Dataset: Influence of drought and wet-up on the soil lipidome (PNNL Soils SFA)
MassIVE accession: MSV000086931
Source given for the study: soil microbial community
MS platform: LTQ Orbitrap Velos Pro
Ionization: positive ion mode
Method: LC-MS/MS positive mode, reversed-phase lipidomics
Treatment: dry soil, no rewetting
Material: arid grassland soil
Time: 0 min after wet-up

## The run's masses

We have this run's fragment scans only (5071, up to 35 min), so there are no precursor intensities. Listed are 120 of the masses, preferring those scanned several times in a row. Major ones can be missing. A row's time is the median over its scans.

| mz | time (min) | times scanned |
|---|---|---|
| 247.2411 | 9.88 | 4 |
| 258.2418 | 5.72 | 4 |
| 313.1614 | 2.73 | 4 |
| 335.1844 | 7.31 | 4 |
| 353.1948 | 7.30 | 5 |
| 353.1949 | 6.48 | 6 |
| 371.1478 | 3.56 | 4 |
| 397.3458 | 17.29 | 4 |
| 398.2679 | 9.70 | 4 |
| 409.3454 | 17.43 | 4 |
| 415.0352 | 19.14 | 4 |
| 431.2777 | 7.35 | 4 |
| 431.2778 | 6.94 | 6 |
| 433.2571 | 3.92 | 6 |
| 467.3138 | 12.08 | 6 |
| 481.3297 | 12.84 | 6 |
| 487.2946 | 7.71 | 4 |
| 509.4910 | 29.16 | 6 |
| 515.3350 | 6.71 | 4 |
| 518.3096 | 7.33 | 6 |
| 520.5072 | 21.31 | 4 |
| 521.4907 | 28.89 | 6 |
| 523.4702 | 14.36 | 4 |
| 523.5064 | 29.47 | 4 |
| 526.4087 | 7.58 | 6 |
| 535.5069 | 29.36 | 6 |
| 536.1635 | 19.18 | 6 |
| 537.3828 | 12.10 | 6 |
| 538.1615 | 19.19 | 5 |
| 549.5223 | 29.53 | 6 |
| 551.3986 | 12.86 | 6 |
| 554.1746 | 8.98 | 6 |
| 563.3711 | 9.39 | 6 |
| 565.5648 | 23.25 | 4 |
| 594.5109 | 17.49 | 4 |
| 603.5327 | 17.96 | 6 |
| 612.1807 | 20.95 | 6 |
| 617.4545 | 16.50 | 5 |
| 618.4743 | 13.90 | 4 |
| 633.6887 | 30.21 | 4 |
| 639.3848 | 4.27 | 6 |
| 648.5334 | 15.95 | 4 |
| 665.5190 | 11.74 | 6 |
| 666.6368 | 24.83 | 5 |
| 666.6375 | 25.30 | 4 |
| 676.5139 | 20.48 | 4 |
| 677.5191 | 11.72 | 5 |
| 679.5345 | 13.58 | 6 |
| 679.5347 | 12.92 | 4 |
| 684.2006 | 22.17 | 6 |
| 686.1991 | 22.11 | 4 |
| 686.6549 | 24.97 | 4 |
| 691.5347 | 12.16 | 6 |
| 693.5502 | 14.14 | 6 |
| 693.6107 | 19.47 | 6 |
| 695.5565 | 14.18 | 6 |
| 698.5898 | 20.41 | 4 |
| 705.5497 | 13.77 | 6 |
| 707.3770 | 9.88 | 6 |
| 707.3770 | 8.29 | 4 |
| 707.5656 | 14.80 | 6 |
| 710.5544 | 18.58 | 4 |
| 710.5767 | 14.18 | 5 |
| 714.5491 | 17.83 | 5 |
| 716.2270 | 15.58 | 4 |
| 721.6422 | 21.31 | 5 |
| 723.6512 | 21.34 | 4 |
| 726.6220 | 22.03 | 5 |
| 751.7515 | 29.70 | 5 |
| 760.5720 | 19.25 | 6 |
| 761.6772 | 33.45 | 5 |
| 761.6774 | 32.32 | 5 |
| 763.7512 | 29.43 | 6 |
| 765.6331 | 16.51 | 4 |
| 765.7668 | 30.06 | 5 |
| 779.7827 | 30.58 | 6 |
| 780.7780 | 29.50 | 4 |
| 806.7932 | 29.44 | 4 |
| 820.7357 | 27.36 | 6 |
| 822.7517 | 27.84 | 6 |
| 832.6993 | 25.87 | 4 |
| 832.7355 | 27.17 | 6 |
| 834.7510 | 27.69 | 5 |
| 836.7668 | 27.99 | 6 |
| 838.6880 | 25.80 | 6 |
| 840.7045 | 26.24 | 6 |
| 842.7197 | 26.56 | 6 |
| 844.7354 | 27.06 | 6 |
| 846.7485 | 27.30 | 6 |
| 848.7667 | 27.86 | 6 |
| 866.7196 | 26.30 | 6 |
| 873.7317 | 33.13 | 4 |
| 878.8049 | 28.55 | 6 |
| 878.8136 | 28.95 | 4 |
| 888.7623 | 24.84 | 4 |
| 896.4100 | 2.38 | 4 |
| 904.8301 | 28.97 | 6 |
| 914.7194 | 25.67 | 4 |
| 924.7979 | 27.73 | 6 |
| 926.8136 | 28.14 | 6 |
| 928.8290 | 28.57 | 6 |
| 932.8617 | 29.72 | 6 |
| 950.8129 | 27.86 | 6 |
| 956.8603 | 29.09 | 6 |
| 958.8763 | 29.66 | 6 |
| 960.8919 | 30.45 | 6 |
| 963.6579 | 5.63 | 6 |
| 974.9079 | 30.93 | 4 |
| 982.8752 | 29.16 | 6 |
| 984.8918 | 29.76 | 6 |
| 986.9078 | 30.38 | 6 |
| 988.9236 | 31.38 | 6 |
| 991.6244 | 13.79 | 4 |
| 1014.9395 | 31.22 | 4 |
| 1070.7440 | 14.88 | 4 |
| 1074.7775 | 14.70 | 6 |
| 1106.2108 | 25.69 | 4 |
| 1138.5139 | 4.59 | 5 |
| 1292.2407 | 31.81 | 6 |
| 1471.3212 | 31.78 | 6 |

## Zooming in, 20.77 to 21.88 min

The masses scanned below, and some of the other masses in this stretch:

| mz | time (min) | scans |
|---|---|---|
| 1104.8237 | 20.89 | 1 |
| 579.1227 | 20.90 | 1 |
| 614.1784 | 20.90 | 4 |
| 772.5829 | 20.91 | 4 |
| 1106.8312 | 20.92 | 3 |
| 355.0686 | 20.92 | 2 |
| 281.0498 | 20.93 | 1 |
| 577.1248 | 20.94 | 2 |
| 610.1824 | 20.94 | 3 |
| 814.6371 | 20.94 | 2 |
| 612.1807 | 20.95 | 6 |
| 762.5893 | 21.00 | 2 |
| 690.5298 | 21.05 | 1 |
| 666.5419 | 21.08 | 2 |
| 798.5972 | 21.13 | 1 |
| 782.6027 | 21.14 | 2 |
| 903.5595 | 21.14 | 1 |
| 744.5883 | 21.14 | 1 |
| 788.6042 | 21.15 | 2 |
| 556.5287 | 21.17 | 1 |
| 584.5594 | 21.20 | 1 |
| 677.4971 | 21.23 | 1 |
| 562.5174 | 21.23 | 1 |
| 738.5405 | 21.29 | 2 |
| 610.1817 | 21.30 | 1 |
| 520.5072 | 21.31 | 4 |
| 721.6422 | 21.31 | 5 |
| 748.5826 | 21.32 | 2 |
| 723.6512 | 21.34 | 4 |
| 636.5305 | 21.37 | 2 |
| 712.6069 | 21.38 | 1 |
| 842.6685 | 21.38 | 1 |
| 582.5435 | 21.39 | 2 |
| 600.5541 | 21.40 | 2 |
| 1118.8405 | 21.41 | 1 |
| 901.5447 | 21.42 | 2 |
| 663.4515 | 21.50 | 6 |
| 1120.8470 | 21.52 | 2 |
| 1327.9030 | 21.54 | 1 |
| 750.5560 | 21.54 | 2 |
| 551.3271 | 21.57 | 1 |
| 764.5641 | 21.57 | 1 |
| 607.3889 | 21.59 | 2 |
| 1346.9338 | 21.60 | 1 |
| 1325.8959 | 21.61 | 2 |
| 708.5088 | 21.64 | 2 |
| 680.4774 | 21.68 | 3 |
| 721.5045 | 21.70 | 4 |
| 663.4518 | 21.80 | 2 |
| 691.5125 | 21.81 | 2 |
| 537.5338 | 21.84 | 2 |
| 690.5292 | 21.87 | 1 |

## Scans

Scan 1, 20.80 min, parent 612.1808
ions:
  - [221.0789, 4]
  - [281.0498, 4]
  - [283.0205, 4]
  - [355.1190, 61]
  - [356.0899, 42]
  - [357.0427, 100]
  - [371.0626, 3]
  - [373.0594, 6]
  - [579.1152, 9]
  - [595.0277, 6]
Reads as siloxane background ion. A better scan would help confirm this.

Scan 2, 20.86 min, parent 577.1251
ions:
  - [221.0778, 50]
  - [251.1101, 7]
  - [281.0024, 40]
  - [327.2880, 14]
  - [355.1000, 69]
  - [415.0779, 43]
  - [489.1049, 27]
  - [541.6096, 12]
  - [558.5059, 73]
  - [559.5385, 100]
Reads as siloxane background ion. A better scan would help confirm this.

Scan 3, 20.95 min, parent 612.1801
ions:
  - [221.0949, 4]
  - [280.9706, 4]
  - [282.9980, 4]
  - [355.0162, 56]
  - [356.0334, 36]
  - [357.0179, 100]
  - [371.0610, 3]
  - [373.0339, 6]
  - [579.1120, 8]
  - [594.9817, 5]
Reads as siloxane background ion. A better scan would help confirm this.

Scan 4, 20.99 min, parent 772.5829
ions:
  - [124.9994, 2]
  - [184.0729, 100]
Ion C43H83NO8P+, likely [M+H]+ of C43H82NO8P; structure open.
Peaks: 184.0729 = C5H15NO4P+

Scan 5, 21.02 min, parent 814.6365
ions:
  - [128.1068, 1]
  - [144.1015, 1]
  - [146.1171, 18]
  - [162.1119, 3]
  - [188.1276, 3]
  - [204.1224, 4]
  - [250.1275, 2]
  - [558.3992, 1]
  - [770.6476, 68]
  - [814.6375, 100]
Neutral losses: CO2 to 770.6476. Low-mass fragments fit 146.1171 C7H16NO2+.

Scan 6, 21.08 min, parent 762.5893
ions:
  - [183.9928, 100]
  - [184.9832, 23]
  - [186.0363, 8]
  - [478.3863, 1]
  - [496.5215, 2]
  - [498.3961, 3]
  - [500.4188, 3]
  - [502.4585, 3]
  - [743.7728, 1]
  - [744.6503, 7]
Ion formula probably C42H83NO8P+. What was isolated is the M+2 isotope of that ion.

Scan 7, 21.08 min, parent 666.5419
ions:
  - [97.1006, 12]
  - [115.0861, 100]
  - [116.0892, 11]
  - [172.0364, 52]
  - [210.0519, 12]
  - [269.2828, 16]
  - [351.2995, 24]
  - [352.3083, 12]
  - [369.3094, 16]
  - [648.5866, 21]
Low-mass fragments fit 115.0861 C5H11N2O+, 97.1006 C7H13+.

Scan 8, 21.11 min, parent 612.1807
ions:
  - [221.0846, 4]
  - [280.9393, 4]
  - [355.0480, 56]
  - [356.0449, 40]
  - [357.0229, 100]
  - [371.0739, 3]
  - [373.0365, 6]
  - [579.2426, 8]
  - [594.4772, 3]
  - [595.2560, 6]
Reads as siloxane background ion. A better scan would help confirm this.

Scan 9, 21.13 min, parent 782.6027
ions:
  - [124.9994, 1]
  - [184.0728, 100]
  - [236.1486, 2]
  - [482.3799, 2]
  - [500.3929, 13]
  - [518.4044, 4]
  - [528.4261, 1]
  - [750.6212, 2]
Composition C45H85NO7P+; not identified further.
Peaks: 184.0728 = C5H15NO4P+

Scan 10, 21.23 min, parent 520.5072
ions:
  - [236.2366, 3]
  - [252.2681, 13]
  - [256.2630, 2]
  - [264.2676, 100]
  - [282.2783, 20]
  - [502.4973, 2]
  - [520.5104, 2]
Lipid: Cer 18:1;O2/16:0 (C34H67NO3, [M+H-H2O]+). Double-bond positions are not determined.
Peaks: 252.2681 = C17H34N+; 264.2676 = C18H34N+; 282.2783 = C18H36NO+; 520.5104 = C34H66NO2+ (precursor)

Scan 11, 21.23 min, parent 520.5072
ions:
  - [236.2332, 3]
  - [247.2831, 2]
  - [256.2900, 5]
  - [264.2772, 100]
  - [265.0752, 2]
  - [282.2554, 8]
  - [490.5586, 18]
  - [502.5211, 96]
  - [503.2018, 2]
Composition C34H66NO2+; not identified further. A better scan would help confirm this. Much of the strong signal is not assigned to this ion.

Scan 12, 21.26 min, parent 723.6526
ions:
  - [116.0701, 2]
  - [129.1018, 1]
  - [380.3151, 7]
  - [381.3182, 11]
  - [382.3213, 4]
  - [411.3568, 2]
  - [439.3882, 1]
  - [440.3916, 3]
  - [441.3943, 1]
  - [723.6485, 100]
Low-mass fragments fit 129.1018 C6H13N2O+, 116.0701 C5H10NO2+.

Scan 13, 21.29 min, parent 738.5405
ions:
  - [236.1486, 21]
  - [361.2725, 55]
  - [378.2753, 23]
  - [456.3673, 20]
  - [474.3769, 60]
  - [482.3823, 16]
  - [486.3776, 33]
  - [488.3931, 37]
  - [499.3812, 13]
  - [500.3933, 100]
Ion formula probably C42H77NO7P+.

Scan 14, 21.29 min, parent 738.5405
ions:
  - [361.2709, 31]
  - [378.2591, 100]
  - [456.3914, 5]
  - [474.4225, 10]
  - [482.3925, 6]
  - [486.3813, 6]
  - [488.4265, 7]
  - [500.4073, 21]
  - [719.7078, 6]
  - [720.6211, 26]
Ion formula probably C42H77NO7P+.

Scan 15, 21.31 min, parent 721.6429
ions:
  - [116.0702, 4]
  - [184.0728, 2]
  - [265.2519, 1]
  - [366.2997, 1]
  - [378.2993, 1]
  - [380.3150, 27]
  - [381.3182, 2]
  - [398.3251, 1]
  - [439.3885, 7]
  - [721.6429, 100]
Candidate ion formulas, none certain: C44H85N2O5+, score 0.53. If C44H85N2O5+: assigned product ions: 439.3885 C26H51N2O3+, 398.3251 C23H44NO4+, 380.3150 C23H42NO3+, 265.2519 C18H33O+, 116.0702 C5H10NO2+.

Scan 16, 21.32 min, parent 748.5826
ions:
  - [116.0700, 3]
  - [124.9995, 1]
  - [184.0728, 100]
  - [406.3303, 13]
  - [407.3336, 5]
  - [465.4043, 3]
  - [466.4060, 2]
Fragments are those of a phosphatidylcholine. Mass fits PC 33:0, C41H82NO8P, as [M+H]+. Only the total of carbons and double bonds is known.
Peaks: 184.0728 = C5H15NO4P+; 406.3303 = C25H44NO3+

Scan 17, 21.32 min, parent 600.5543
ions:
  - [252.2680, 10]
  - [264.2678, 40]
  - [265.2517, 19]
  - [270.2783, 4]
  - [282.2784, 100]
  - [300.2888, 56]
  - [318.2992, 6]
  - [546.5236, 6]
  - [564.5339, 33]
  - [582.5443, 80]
Ion C36H74NO5+, likely [M+H]+ of C36H73NO5; structure open.
Peaks: 252.2680 = C17H34N+; 264.2678 = C18H34N+; 265.2517 = C18H33O+; 282.2784 = C18H36NO+; 300.2888 = C18H38NO2+; 318.2992 = C18H40NO3+; 546.5236 = C36H68NO2+ loss of 3 H2O; 564.5339 = C36H70NO3+ loss of 2 H2O; 582.5443 = C36H72NO4+ loss of H2O

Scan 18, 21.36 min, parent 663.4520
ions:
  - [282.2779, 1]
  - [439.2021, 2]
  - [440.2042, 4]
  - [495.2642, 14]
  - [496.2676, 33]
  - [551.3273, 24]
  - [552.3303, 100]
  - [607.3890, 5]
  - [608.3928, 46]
Ion C42H64O4P+, likely [M+H]+ of C42H63O4P; structure open. Much of the strong signal is not assigned to this ion.

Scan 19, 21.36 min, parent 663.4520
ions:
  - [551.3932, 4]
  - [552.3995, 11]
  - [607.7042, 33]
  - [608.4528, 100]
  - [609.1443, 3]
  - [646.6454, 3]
Ion formula probably C42H64O4P+. A better scan would help confirm this. Much of the strong signal is not assigned to this ion.

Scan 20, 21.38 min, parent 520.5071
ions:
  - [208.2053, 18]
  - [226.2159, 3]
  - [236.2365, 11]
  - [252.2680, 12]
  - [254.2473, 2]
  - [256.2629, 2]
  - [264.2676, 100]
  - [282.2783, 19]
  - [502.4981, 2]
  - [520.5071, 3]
Fragments are those of a ceramide. Mass fits Cer 18:1;O2/16:0, C34H67NO3, as [M+H-H2O]+.
Peaks: 208.2053 = C14H26N+; 236.2365 = C16H30N+; 252.2680 = C17H34N+; 264.2676 = C18H34N+; 282.2783 = C18H36NO+; 520.5071 = C34H66NO2+ (precursor)

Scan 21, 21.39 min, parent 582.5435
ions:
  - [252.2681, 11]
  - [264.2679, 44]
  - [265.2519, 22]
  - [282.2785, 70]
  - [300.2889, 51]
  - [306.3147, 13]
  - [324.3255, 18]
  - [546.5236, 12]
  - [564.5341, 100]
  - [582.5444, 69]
Elutes with scan 17, and the two masses fit one molecule, C36H73NO5, as [M+H]+ there and [M+H-H2O]+ here. The ion is then C36H72NO4+.
Peaks: 252.2681 = C17H34N+; 264.2679 = C18H34N+; 265.2519 = C18H33O+; 282.2785 = C18H36NO+; 300.2889 = C18H38NO2+; 306.3147 = C21H40N+; 324.3255 = C21H42NO+; 546.5236 = C36H68NO2+ loss of 2 H2O; 564.5341 = C36H70NO3+ loss of H2O; 582.5444 = C36H72NO4+ (precursor)

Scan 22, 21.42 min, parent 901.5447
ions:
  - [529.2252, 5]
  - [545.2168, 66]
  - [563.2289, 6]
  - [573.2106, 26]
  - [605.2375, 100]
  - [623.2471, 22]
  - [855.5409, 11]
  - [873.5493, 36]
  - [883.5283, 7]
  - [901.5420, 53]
Ion formula probably C55H73N4O7+.
Peaks: 545.2168 = C33H29N4O4+; 563.2289 = C33H31N4O5+; 573.2106 = C34H29N4O5+; 605.2375 = C35H33N4O6+; 623.2471 = C35H35N4O7+; 855.5409 = C54H71N4O5+ loss of CH2O2; 873.5493 = C54H73N4O6+ loss of CO; 901.5420 = C55H73N4O7+ (precursor)
Chance of each structure for C55H72N4O7 [M+H]+: C=Cc1c(C)c2cc3nc(c4c5[nH]c(cc6nc(cc1[nH]2)C(C=O)=C6CC)c(C)c5C(=O)C4(O)C(=O)OC)C(CCC(=O)OCC=C(C)CCCC(C)CCCC(C)CCCC(C)C)C3C 43%; none of these 57%

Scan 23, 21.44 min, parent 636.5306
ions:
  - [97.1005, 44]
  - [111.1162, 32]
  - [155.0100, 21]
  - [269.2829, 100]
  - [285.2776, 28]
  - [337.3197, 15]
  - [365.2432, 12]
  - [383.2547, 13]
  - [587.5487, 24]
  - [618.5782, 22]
Probably PE O-30:0, C35H74NO6P, as [M+H]+.
Peaks: 97.1005 = C7H13+; 111.1162 = C8H15+; 155.0100 = C3H8O5P+; 269.2829 = C18H37O+; 285.2776 = C18H37O2+; 365.2432 = C18H38O5P+; 383.2547 = C18H40O6P+

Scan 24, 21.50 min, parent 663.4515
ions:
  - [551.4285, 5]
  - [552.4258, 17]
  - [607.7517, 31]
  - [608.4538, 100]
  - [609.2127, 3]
Composition C42H64O4P+; not identified further. A better scan would help confirm this. Much of the strong signal is not assigned to this ion.

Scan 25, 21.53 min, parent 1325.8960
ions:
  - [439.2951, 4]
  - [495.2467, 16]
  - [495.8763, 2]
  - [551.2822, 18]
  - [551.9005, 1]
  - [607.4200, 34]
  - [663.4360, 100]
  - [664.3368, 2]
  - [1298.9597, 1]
Composition C84H127O8P2+; not identified further. This ion alone may not settle the call. Much of the strong signal is not assigned to this ion.

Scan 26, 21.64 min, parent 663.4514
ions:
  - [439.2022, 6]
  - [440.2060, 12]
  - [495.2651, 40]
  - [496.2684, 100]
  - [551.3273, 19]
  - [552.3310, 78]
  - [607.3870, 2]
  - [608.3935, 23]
Composition C42H64O4P+; not identified further.

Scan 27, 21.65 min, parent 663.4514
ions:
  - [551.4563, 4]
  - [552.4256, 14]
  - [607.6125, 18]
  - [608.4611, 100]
Composition C42H64O4P+; not identified further. A better scan would help confirm this. Much of the strong signal is not assigned to this ion.

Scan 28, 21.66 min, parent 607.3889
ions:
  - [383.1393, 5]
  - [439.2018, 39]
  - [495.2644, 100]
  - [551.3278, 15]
Ion C38H56O4P+, likely [M+H]+ of C38H55O4P; structure open.
Peaks: 383.1393 = C22H24O4P+; 439.2018 = C26H32O4P+; 495.2644 = C30H40O4P+; 551.3278 = C34H48O4P+ loss of C4H8
Chance of each structure for C38H55O4P [M+H]+: CC(C)(C)c1ccc(OP(=O)(Oc2ccc(C(C)(C)C)cc2C(C)(C)C)Oc2ccc(C(C)(C)C)cc2C(C)(C)C)cc1 (in silico) 16%; (2-tert-butylphenyl) bis(2,4-ditert-butylphenyl) phosphate, CC(C)(C)c1ccc(OP(=O)(Oc2ccccc2C(C)(C)C)Oc2ccc(C(C)(C)C)cc2C(C)(C)C)c(C(C)(C)C)c1 4%; none of these 80%

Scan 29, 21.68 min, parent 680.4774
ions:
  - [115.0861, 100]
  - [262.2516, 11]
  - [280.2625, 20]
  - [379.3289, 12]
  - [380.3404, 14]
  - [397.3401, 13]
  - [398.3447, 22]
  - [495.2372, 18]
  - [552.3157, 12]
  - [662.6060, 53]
Ion formula probably C42H67NO4P+. This ion alone may not settle the call. Much of the strong signal is not assigned to this ion.

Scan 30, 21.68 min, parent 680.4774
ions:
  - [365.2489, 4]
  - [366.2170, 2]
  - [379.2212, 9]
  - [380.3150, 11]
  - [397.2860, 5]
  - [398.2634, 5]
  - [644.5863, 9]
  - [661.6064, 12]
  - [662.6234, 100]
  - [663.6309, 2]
Ion formula probably C42H67NO4P+. This ion alone may not settle the call. Much of the strong signal is not assigned to this ion.

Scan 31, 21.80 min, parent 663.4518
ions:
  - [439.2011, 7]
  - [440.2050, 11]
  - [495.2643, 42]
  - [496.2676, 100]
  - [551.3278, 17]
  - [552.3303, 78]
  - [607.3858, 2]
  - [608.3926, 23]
Composition C42H64O4P+; not identified further. Much of the strong signal is not assigned to this ion.

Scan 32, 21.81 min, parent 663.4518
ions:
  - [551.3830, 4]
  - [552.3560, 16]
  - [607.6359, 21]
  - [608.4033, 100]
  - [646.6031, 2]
Ion formula probably C42H64O4P+. A better scan would help confirm this.

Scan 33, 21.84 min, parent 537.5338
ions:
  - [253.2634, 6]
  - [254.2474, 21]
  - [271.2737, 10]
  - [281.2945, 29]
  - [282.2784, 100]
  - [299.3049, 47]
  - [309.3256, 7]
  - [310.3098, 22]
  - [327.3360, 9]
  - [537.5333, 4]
[M+H]+ of C34H68N2O2; a weak lead is N-[2-(hexadecanoylamino)ethyl]hexadecanamide, CCCCCCCCCCCCCCCC(=O)NCCNC(=O)CCCCCCCCCCCCCCC or something close to it.
Peaks: 253.2634 = C16H33N2+; 254.2474 = C16H32NO+; 271.2737 = C16H35N2O+; 281.2945 = C18H37N2+; 282.2784 = C18H36NO+; 299.3049 = C18H39N2O+; 309.3256 = C20H41N2+; 310.3098 = C20H40NO+; 327.3360 = C20H43N2O+; 537.5333 = C34H69N2O2+ (precursor)

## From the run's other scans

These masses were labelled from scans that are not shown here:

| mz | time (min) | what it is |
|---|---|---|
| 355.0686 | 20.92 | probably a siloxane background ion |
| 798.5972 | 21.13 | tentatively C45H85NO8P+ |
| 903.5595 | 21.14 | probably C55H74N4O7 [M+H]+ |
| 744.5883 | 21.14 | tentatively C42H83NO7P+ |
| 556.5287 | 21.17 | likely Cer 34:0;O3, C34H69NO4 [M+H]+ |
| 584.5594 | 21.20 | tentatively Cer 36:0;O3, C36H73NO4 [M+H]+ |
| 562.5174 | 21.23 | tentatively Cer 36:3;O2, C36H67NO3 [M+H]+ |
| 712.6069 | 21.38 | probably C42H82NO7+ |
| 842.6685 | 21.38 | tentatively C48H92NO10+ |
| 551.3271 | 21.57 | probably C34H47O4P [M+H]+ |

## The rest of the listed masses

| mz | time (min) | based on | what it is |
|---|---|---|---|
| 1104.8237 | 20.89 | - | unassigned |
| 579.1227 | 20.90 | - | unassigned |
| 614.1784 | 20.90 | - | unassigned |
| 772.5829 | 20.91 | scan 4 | probably C43H82NO8P [M+H]+ |
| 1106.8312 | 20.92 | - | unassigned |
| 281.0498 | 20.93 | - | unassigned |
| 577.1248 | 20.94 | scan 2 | probably a siloxane background ion |
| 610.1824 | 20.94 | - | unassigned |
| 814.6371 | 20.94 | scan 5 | unassigned |
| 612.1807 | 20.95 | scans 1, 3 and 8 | probably a siloxane background ion |
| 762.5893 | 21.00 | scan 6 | perhaps an isotope peak of C42H83NO8P+ |
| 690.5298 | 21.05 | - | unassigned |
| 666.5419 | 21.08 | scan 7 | unassigned |
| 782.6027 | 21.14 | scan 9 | C45H85NO7P+ |
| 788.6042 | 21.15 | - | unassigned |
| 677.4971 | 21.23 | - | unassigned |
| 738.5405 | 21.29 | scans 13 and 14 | tentatively C42H77NO7P+ |
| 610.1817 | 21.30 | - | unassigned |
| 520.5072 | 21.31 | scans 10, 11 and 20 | Cer 18:1;O2/16:0, C34H67NO3 [M+H-H2O]+ |
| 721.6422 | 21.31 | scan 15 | unassigned |
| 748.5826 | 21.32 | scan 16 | PC 33:0, C41H82NO8P [M+H]+ |
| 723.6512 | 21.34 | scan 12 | unassigned |
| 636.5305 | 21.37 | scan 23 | likely PE O-30:0, C35H74NO6P [M+H]+ |
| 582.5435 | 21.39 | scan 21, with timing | probably [M+H-H2O]+ of the molecule that gives 600.5541 (C36H73NO5) |
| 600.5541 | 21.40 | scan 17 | probably C36H73NO5 [M+H]+ |
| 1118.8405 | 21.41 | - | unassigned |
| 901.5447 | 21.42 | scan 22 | tentatively C55H73N4O7+ |
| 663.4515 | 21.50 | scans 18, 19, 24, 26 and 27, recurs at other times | probably C42H63O4P [M+H]+ (the spectrum may be mixed) (perhaps background, or a peak's tail) |
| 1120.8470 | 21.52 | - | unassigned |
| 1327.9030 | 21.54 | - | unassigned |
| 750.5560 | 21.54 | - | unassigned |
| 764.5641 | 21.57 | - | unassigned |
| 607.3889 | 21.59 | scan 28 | probably C38H55O4P [M+H]+ |
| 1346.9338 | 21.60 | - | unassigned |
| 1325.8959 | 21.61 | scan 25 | probably C84H127O8P2+ (the spectrum may be mixed) |
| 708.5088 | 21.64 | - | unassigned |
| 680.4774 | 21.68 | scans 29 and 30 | tentatively C42H67NO4P+ (the spectrum may be mixed) |
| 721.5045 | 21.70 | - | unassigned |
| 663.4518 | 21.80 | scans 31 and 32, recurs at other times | probably C42H64O4P+ (the spectrum may be mixed) (perhaps background, or a peak's tail) |
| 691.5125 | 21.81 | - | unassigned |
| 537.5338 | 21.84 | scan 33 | tentatively N-[2-(hexadecanoylamino)ethyl]hexadecanamide or an isomer, C34H68N2O2 [M+H]+, usually a lab contaminant |
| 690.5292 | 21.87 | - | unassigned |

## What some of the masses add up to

- At 21.40 min, 2 masses probably come from one molecule, C36H73NO5: 600.5541 [M+H]+ and 582.5435 [M+H-H2O]+.